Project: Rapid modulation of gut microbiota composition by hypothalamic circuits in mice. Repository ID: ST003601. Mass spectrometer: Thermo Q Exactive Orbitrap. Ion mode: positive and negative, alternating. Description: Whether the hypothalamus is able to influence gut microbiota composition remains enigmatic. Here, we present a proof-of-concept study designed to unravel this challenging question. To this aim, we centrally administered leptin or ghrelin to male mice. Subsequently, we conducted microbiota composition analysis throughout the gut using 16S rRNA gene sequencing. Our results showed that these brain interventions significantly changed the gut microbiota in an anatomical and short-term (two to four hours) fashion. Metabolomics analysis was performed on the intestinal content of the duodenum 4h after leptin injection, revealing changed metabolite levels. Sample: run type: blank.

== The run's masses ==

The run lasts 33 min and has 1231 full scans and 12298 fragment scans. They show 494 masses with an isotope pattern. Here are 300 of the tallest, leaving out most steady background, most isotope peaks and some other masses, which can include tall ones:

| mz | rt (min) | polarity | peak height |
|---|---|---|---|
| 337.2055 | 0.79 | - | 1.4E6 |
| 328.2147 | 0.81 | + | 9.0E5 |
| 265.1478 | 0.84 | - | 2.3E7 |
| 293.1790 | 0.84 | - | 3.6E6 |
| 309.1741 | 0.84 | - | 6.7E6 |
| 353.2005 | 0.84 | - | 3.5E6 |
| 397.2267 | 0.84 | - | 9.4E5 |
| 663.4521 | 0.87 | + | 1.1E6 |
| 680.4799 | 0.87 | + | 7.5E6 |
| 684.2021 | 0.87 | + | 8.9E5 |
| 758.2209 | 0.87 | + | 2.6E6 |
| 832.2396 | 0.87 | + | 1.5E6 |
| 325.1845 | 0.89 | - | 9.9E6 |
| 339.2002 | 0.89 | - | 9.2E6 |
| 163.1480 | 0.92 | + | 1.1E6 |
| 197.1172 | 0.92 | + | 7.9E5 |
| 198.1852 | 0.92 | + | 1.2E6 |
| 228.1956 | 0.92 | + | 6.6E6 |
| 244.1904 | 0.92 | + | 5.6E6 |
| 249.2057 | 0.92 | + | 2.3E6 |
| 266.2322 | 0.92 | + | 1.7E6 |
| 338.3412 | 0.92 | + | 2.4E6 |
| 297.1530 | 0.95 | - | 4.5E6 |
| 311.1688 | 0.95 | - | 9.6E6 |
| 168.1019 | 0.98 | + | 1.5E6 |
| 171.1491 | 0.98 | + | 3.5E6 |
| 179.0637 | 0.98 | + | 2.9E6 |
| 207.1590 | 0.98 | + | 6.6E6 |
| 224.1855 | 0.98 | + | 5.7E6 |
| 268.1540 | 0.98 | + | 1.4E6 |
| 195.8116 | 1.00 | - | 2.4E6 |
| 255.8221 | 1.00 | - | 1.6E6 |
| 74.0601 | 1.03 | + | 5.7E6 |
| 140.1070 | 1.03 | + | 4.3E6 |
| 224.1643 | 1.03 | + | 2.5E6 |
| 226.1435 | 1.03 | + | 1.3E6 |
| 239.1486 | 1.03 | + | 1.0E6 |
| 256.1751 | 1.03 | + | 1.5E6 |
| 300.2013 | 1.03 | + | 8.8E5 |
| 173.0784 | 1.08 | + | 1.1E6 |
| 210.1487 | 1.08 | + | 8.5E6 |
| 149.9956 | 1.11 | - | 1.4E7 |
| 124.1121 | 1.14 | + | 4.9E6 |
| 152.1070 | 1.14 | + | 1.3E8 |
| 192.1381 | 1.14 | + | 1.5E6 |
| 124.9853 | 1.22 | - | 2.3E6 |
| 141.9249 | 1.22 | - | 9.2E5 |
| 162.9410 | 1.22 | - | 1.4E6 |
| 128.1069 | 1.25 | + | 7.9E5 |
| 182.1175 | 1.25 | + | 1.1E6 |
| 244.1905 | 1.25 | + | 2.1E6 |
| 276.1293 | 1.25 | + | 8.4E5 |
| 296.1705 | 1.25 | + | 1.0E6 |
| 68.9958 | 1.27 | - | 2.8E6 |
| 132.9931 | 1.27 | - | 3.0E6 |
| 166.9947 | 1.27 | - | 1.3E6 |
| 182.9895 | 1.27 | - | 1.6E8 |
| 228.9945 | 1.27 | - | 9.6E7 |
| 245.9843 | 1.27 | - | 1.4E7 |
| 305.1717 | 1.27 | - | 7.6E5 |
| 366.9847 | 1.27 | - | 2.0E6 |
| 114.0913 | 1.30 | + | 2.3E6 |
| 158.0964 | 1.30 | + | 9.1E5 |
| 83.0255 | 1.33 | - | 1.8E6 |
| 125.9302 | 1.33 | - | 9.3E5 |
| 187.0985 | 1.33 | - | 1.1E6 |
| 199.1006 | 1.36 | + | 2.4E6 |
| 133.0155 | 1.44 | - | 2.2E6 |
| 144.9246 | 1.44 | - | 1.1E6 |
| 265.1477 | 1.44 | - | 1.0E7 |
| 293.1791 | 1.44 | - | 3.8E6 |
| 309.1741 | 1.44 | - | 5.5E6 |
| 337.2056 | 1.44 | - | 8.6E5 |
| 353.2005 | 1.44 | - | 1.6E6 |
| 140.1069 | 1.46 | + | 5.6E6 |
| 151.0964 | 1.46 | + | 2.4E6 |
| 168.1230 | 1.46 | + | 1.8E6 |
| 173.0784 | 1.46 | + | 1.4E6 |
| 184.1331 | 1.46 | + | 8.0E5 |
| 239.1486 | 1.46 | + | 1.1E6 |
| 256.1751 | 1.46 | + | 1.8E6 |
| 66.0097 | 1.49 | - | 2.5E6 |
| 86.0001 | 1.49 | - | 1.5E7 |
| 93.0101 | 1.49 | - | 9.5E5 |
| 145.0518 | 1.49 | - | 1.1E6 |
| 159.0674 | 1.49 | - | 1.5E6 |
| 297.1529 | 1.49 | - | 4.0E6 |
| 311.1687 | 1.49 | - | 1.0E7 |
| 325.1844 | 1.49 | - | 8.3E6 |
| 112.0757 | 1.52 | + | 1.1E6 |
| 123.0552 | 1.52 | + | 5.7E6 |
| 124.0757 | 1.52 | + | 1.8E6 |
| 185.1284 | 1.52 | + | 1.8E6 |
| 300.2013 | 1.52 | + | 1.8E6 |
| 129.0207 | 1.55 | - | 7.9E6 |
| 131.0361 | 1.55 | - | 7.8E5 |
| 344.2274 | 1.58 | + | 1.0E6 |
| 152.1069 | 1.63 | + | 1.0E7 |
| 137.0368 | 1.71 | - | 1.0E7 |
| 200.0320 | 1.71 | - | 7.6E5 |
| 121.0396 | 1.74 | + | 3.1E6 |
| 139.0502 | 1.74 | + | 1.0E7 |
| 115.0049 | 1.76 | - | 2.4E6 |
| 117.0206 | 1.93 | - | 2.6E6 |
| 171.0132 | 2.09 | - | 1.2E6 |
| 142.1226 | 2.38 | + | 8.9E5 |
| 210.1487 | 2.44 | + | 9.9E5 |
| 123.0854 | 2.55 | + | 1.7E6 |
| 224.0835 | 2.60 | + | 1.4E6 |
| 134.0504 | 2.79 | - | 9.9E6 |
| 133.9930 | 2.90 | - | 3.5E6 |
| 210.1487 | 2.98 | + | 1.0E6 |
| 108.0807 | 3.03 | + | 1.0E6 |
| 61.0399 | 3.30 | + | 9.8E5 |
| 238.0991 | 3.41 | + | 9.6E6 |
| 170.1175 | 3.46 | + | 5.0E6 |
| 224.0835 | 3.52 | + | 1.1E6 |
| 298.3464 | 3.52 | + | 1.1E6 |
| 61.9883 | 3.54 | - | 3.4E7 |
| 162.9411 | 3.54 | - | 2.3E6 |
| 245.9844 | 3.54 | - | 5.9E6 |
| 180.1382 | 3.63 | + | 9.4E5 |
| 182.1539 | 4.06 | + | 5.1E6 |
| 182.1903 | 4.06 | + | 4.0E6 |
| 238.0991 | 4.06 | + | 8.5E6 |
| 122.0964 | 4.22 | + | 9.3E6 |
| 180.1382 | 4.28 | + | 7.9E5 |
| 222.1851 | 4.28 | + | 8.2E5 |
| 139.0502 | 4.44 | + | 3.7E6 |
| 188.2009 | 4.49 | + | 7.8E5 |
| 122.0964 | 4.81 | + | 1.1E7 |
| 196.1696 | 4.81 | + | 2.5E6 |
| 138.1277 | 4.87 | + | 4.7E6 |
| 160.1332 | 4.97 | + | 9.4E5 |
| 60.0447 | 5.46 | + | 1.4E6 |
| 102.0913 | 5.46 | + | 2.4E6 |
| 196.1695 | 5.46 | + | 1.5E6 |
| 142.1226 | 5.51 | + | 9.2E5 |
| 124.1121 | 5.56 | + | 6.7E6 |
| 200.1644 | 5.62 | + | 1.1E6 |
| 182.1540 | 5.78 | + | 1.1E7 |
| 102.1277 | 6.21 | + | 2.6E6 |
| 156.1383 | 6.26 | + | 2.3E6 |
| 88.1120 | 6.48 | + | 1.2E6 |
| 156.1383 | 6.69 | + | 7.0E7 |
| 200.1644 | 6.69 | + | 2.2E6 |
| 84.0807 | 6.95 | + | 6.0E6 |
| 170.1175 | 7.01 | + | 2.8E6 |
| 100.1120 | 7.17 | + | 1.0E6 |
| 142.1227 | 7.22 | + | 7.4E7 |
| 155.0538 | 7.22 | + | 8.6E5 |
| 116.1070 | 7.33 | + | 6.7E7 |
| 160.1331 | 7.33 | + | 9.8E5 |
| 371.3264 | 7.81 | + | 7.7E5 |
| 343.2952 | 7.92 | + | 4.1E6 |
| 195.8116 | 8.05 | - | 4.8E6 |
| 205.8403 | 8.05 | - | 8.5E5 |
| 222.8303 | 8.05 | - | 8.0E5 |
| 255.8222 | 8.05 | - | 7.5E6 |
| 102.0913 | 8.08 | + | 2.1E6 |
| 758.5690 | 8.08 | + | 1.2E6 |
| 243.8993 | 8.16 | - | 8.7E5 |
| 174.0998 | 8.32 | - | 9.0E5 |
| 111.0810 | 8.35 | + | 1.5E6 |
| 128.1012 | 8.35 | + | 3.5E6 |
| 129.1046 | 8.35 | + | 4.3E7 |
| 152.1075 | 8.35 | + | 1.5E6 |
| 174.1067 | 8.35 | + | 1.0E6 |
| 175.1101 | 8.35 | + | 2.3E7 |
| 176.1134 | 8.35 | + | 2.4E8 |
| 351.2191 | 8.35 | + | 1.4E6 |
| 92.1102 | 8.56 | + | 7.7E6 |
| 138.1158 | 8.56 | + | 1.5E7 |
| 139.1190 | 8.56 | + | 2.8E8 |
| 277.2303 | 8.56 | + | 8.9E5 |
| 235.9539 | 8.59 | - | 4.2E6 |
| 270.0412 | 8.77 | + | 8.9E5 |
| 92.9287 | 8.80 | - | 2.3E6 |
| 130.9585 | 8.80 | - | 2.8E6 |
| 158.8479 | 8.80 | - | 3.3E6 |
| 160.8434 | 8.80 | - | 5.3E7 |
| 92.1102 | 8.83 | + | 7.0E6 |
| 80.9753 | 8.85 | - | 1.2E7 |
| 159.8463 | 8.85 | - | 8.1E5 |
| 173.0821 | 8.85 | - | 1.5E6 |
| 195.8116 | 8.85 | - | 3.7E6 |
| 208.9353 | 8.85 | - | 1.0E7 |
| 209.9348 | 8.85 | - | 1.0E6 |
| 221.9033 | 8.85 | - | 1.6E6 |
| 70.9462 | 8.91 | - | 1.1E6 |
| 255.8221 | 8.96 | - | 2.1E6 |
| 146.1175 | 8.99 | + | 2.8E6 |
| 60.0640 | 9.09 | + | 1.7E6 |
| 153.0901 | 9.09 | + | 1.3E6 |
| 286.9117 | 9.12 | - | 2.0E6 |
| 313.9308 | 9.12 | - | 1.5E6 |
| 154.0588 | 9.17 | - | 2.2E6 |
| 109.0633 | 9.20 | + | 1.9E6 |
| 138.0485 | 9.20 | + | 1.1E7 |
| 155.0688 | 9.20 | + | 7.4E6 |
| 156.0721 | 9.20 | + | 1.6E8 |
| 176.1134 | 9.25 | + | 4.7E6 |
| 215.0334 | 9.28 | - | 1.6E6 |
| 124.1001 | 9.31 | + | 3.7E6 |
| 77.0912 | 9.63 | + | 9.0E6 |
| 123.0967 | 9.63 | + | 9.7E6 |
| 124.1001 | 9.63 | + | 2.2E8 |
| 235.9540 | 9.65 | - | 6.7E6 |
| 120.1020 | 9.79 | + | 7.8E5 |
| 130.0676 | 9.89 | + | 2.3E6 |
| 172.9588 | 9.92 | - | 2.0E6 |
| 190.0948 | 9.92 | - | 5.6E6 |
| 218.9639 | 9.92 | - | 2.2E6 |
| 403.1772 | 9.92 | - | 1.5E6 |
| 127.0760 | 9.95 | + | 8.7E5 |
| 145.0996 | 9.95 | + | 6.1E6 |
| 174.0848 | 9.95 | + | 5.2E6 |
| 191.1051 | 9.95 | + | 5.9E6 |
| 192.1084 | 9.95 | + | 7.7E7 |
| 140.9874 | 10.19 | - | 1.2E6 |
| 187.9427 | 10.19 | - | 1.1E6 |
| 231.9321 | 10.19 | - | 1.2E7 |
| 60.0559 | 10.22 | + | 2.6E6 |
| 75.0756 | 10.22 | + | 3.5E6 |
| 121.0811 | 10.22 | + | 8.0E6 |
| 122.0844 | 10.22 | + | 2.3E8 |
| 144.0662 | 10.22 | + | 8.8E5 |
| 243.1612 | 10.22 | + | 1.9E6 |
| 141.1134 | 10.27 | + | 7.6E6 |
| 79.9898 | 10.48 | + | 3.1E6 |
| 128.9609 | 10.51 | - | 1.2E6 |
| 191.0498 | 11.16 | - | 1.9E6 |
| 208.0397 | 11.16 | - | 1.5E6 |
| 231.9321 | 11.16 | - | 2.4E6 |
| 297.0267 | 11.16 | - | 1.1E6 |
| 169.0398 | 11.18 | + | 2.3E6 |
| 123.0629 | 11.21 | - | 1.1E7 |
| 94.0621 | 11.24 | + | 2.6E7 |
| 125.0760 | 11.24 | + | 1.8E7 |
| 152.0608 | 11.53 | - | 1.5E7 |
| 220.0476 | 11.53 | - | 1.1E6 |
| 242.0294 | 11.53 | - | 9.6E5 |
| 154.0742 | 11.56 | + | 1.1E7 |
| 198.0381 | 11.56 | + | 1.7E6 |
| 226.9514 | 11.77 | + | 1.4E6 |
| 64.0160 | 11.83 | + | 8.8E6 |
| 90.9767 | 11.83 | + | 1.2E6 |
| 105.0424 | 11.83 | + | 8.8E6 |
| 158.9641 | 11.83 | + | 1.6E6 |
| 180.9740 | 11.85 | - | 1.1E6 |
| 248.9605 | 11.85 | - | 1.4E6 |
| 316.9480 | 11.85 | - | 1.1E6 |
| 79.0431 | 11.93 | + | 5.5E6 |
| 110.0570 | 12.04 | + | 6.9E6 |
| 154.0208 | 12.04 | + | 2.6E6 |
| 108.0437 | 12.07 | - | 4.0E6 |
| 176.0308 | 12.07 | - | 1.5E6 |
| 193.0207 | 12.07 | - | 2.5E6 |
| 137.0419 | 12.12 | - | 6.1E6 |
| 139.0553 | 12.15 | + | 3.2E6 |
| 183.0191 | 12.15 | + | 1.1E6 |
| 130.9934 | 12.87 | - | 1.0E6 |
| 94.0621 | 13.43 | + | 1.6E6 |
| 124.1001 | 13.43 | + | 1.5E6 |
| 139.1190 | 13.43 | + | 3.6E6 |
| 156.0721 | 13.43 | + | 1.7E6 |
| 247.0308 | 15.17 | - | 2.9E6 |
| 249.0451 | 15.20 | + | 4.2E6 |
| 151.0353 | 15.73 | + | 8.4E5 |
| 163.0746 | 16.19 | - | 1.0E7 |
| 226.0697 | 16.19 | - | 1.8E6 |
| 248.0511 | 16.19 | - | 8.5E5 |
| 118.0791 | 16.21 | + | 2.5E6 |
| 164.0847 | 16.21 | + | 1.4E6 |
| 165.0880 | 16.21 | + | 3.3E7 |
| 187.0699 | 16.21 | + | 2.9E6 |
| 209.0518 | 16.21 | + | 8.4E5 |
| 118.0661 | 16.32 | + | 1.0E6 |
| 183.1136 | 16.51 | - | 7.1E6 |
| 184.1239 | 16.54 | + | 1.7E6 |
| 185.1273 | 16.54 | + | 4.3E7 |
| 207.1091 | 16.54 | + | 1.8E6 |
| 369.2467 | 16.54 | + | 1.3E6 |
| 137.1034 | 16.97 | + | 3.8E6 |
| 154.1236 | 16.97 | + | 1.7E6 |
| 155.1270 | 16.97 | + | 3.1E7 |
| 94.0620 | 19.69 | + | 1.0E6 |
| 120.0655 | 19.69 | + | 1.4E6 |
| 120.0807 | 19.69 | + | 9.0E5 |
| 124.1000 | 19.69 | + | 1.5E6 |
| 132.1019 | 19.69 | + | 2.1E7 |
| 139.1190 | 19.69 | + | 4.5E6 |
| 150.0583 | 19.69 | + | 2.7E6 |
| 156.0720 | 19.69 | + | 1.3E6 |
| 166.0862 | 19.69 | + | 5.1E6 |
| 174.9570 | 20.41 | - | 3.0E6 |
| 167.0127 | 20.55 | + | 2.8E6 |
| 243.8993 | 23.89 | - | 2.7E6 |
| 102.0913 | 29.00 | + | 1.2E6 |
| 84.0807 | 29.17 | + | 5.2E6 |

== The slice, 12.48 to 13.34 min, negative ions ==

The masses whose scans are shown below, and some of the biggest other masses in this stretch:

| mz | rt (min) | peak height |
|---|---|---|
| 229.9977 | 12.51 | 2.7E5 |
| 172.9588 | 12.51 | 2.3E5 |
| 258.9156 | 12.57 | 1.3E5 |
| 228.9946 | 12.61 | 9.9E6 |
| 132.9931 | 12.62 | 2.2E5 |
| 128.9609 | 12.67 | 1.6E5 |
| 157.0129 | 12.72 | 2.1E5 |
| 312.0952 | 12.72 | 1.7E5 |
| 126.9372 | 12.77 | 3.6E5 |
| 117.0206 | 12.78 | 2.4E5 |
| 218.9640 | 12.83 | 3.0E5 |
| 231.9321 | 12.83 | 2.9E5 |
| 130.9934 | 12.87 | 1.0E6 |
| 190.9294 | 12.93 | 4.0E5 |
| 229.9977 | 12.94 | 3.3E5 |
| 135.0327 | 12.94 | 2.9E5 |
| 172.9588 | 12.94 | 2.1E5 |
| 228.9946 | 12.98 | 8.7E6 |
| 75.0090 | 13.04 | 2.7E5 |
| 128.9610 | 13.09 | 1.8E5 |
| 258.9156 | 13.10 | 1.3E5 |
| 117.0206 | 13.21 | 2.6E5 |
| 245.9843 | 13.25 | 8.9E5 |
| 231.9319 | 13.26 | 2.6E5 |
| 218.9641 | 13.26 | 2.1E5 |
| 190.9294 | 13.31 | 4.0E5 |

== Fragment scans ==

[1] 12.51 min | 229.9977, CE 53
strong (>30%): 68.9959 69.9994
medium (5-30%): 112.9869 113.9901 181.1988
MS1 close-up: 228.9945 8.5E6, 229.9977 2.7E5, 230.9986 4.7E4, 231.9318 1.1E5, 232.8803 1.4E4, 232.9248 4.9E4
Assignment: Ion formula probably C4H3F6O4-. The selected precursor is its M+1 isotope peak.

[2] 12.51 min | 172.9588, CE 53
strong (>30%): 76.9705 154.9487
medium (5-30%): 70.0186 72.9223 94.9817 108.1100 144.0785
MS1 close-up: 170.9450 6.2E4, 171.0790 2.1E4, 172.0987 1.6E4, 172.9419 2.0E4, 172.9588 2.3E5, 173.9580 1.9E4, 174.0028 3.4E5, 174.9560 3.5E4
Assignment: Reads as inorganic or metal-containing ion.

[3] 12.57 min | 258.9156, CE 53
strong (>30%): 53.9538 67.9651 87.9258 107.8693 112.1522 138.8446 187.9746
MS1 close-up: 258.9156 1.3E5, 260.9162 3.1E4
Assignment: Reads as inorganic or metal-containing ion.

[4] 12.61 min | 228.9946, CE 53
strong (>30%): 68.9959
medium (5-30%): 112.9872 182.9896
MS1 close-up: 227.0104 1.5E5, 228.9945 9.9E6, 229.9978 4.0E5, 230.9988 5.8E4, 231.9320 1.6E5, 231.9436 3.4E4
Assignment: Ion formula probably C4H3F6O4-.
Peak formulas, by exact mass:
- 182.9896: C3HF6O2-
- 68.9959: CF3-

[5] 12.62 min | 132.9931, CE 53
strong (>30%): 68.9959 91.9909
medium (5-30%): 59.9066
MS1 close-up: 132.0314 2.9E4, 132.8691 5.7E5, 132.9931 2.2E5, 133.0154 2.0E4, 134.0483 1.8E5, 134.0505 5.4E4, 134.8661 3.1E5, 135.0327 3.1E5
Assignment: Ion formula probably C7HO3-. The spectrum may be mixed.

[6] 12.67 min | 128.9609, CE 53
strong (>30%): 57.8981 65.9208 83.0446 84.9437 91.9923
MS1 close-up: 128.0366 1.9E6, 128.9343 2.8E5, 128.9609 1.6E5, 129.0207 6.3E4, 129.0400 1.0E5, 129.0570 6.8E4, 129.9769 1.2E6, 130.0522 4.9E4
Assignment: Reads as inorganic or metal-containing ion. The spectrum may be mixed.

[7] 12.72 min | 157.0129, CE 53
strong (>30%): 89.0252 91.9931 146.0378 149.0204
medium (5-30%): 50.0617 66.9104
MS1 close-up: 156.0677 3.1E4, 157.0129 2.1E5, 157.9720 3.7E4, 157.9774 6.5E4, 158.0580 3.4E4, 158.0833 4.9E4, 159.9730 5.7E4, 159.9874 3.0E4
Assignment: Ion formula probably C5H2N4NaO-. Another ion of the same compound would help confirm this. Much of the strong signal is not assigned to this ion.

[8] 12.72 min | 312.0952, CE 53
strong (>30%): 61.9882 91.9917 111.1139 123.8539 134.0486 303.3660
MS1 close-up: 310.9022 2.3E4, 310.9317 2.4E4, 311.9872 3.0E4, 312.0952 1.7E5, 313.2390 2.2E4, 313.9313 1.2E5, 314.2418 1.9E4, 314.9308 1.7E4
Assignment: Ion formula probably C11H14N5O6-. This scan alone may not settle the call.

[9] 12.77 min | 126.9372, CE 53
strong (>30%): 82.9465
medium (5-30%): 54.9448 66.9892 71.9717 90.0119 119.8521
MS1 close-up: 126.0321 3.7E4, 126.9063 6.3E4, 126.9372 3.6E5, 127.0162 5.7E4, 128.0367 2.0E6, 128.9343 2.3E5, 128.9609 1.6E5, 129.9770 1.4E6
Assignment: Reads as inorganic or metal-containing ion.

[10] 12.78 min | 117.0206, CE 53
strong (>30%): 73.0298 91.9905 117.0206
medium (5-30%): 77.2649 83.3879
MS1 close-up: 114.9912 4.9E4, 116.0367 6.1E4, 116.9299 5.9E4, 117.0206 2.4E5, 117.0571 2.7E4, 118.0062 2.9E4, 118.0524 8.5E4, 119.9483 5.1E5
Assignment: Ion formula probably C5HN4-. Another ion of the same compound would help confirm this.

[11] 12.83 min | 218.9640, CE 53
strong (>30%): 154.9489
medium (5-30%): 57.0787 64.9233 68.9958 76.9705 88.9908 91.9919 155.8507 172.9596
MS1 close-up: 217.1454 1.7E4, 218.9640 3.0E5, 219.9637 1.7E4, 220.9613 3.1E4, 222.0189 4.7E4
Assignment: Mass differences fit CH2O2 to 172.9596, CH2O2 + H2O to 154.9489.

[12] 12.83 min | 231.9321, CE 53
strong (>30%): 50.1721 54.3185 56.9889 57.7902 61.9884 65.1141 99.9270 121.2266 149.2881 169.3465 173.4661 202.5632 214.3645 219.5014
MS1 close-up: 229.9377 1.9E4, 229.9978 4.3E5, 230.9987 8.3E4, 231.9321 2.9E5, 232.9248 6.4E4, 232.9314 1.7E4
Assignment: Reads as inorganic or metal-containing ion. This scan alone may not settle the call.

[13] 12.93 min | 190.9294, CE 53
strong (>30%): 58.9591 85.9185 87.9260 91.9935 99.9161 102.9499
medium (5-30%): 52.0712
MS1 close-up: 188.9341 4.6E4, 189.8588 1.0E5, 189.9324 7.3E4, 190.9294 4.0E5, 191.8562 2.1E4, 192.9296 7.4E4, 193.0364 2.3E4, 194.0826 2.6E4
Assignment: Reads as inorganic or metal-containing ion.

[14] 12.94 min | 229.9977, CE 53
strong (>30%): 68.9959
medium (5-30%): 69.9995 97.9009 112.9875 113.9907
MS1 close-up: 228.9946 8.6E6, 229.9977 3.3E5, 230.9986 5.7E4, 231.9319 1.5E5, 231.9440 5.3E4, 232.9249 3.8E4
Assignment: Ion formula probably C4H3F6O4-. The selected precursor is its M+1 isotope peak.

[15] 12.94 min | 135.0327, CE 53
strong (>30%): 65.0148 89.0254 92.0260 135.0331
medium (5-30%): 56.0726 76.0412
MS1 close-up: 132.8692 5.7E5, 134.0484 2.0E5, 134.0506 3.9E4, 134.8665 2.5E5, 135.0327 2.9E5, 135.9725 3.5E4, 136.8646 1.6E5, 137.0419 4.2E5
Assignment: Mass differences fit HNCO to 92.0260.

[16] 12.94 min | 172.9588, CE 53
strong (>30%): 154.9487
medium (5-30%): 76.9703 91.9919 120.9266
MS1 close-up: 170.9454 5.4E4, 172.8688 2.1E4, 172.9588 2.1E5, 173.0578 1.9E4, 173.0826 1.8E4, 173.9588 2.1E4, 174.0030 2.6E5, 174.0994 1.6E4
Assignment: Ion formula probably C2H5O5S2-. Another ion of the same compound would help confirm this.
Peak formulas, by exact mass:
- 154.9487: C2H3O4S2-
- 76.9703: CHO2S-

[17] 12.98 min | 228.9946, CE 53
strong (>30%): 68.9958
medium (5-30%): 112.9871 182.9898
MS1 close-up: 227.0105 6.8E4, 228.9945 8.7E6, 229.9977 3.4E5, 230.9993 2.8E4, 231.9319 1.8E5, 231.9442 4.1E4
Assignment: Ion formula probably C4H3F6O4-.
Peak formulas, by exact mass:
- 182.9898: C3HF6O2-
- 68.9958: CF3-

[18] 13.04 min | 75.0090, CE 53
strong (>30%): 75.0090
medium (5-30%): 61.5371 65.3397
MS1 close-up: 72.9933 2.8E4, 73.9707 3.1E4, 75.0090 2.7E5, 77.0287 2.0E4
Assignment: Ion formula C2H3O3-; adduct and structure open. This scan alone may not settle the call.

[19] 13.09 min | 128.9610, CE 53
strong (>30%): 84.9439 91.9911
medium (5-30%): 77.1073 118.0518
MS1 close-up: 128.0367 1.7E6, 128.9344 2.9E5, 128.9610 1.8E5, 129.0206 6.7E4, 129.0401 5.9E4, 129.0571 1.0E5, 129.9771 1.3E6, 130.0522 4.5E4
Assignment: Reads as inorganic or metal-containing ion. This scan alone may not settle the call. The spectrum may be mixed.

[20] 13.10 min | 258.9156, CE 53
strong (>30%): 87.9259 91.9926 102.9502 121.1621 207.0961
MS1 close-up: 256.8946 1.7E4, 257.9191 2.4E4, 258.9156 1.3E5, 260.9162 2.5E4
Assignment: Reads as inorganic or metal-containing ion. This scan alone may not settle the call.

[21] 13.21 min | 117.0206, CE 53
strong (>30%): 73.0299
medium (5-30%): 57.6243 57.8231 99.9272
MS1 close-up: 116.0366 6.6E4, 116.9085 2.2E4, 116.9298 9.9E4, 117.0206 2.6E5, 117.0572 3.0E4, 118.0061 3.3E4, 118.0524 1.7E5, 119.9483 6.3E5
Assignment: Ion formula probably C5HN4-. Another ion of the same compound would help confirm this.

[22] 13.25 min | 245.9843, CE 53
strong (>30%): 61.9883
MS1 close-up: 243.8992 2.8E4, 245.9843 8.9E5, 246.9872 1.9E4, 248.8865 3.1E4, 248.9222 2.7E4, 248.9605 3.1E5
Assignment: Ranked ion formulas (unconfirmed): C4H9NO7PS-, score 0.66.

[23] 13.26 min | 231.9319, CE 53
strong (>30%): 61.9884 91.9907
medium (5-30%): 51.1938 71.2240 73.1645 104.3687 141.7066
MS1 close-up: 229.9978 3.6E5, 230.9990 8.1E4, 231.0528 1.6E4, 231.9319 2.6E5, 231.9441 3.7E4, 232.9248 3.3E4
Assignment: Reads as inorganic or metal-containing ion. This scan alone may not settle the call.

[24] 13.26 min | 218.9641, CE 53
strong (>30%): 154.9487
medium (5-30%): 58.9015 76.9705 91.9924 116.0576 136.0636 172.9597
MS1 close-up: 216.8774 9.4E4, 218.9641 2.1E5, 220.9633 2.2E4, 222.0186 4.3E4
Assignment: Mass differences fit CH2O2 to 172.9597, CH2O2 + H2O to 154.9487.

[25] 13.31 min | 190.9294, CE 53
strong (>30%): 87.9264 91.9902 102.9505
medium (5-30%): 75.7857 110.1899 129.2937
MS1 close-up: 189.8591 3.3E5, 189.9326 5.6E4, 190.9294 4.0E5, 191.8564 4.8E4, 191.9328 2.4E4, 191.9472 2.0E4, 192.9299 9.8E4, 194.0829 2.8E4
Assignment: Reads as inorganic or metal-containing ion. This scan alone may not settle the call.

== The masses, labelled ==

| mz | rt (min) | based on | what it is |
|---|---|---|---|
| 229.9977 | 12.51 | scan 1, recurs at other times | perhaps an isotope peak of C4H3F6O4- (perhaps background, or a peak's tail) |
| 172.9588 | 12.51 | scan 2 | probably an inorganic or metal-containing ion |
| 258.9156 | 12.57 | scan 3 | probably an inorganic or metal-containing ion |
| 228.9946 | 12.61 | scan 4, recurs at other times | tentatively C4H3F6O4- (perhaps background, or a peak's tail) |
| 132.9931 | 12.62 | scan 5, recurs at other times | tentatively C7HO3- (the spectrum may be mixed) (perhaps background, or a peak's tail) |
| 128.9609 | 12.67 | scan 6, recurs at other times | probably an inorganic or metal-containing ion (perhaps background, or a peak's tail) |
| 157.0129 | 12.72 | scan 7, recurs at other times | tentatively C5H2N4NaO- (the spectrum may be mixed) (perhaps background, or a peak's tail) |
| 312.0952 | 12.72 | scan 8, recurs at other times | tentatively C11H14N5O6- (perhaps background, or a peak's tail) |
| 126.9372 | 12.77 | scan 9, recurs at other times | probably an inorganic or metal-containing ion (perhaps background, or a peak's tail) |
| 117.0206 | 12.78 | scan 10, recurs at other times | tentatively C5HN4- (perhaps background, or a peak's tail) |
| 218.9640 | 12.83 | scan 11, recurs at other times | unknown (perhaps background, or a peak's tail) |
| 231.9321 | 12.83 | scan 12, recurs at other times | probably an inorganic or metal-containing ion (perhaps background, or a peak's tail) |
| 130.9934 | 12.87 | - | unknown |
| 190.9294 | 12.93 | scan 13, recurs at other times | probably an inorganic or metal-containing ion (perhaps background, or a peak's tail) |
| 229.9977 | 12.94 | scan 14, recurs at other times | perhaps an isotope peak of C4H3F6O4- (perhaps background, or a peak's tail) |
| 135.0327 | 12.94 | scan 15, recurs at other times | unknown (perhaps background, or a peak's tail) |
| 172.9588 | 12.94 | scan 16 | tentatively C2H5O5S2- |
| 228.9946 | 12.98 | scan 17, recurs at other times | tentatively C4H3F6O4- (perhaps background, or a peak's tail) |
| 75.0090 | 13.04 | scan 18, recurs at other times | probably C2H3O3- (perhaps background, or a peak's tail) |
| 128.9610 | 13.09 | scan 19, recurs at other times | probably an inorganic or metal-containing ion (perhaps background, or a peak's tail) |
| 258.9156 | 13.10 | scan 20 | probably an inorganic or metal-containing ion |
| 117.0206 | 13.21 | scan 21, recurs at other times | tentatively C5HN4- (perhaps background, or a peak's tail) |
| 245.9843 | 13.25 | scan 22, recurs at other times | unknown (perhaps background, or a peak's tail) |
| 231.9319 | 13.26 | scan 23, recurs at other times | probably an inorganic or metal-containing ion (perhaps background, or a peak's tail) |
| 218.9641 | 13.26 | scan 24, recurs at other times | unknown (perhaps background, or a peak's tail) |
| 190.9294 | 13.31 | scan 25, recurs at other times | probably an inorganic or metal-containing ion (perhaps background, or a peak's tail) |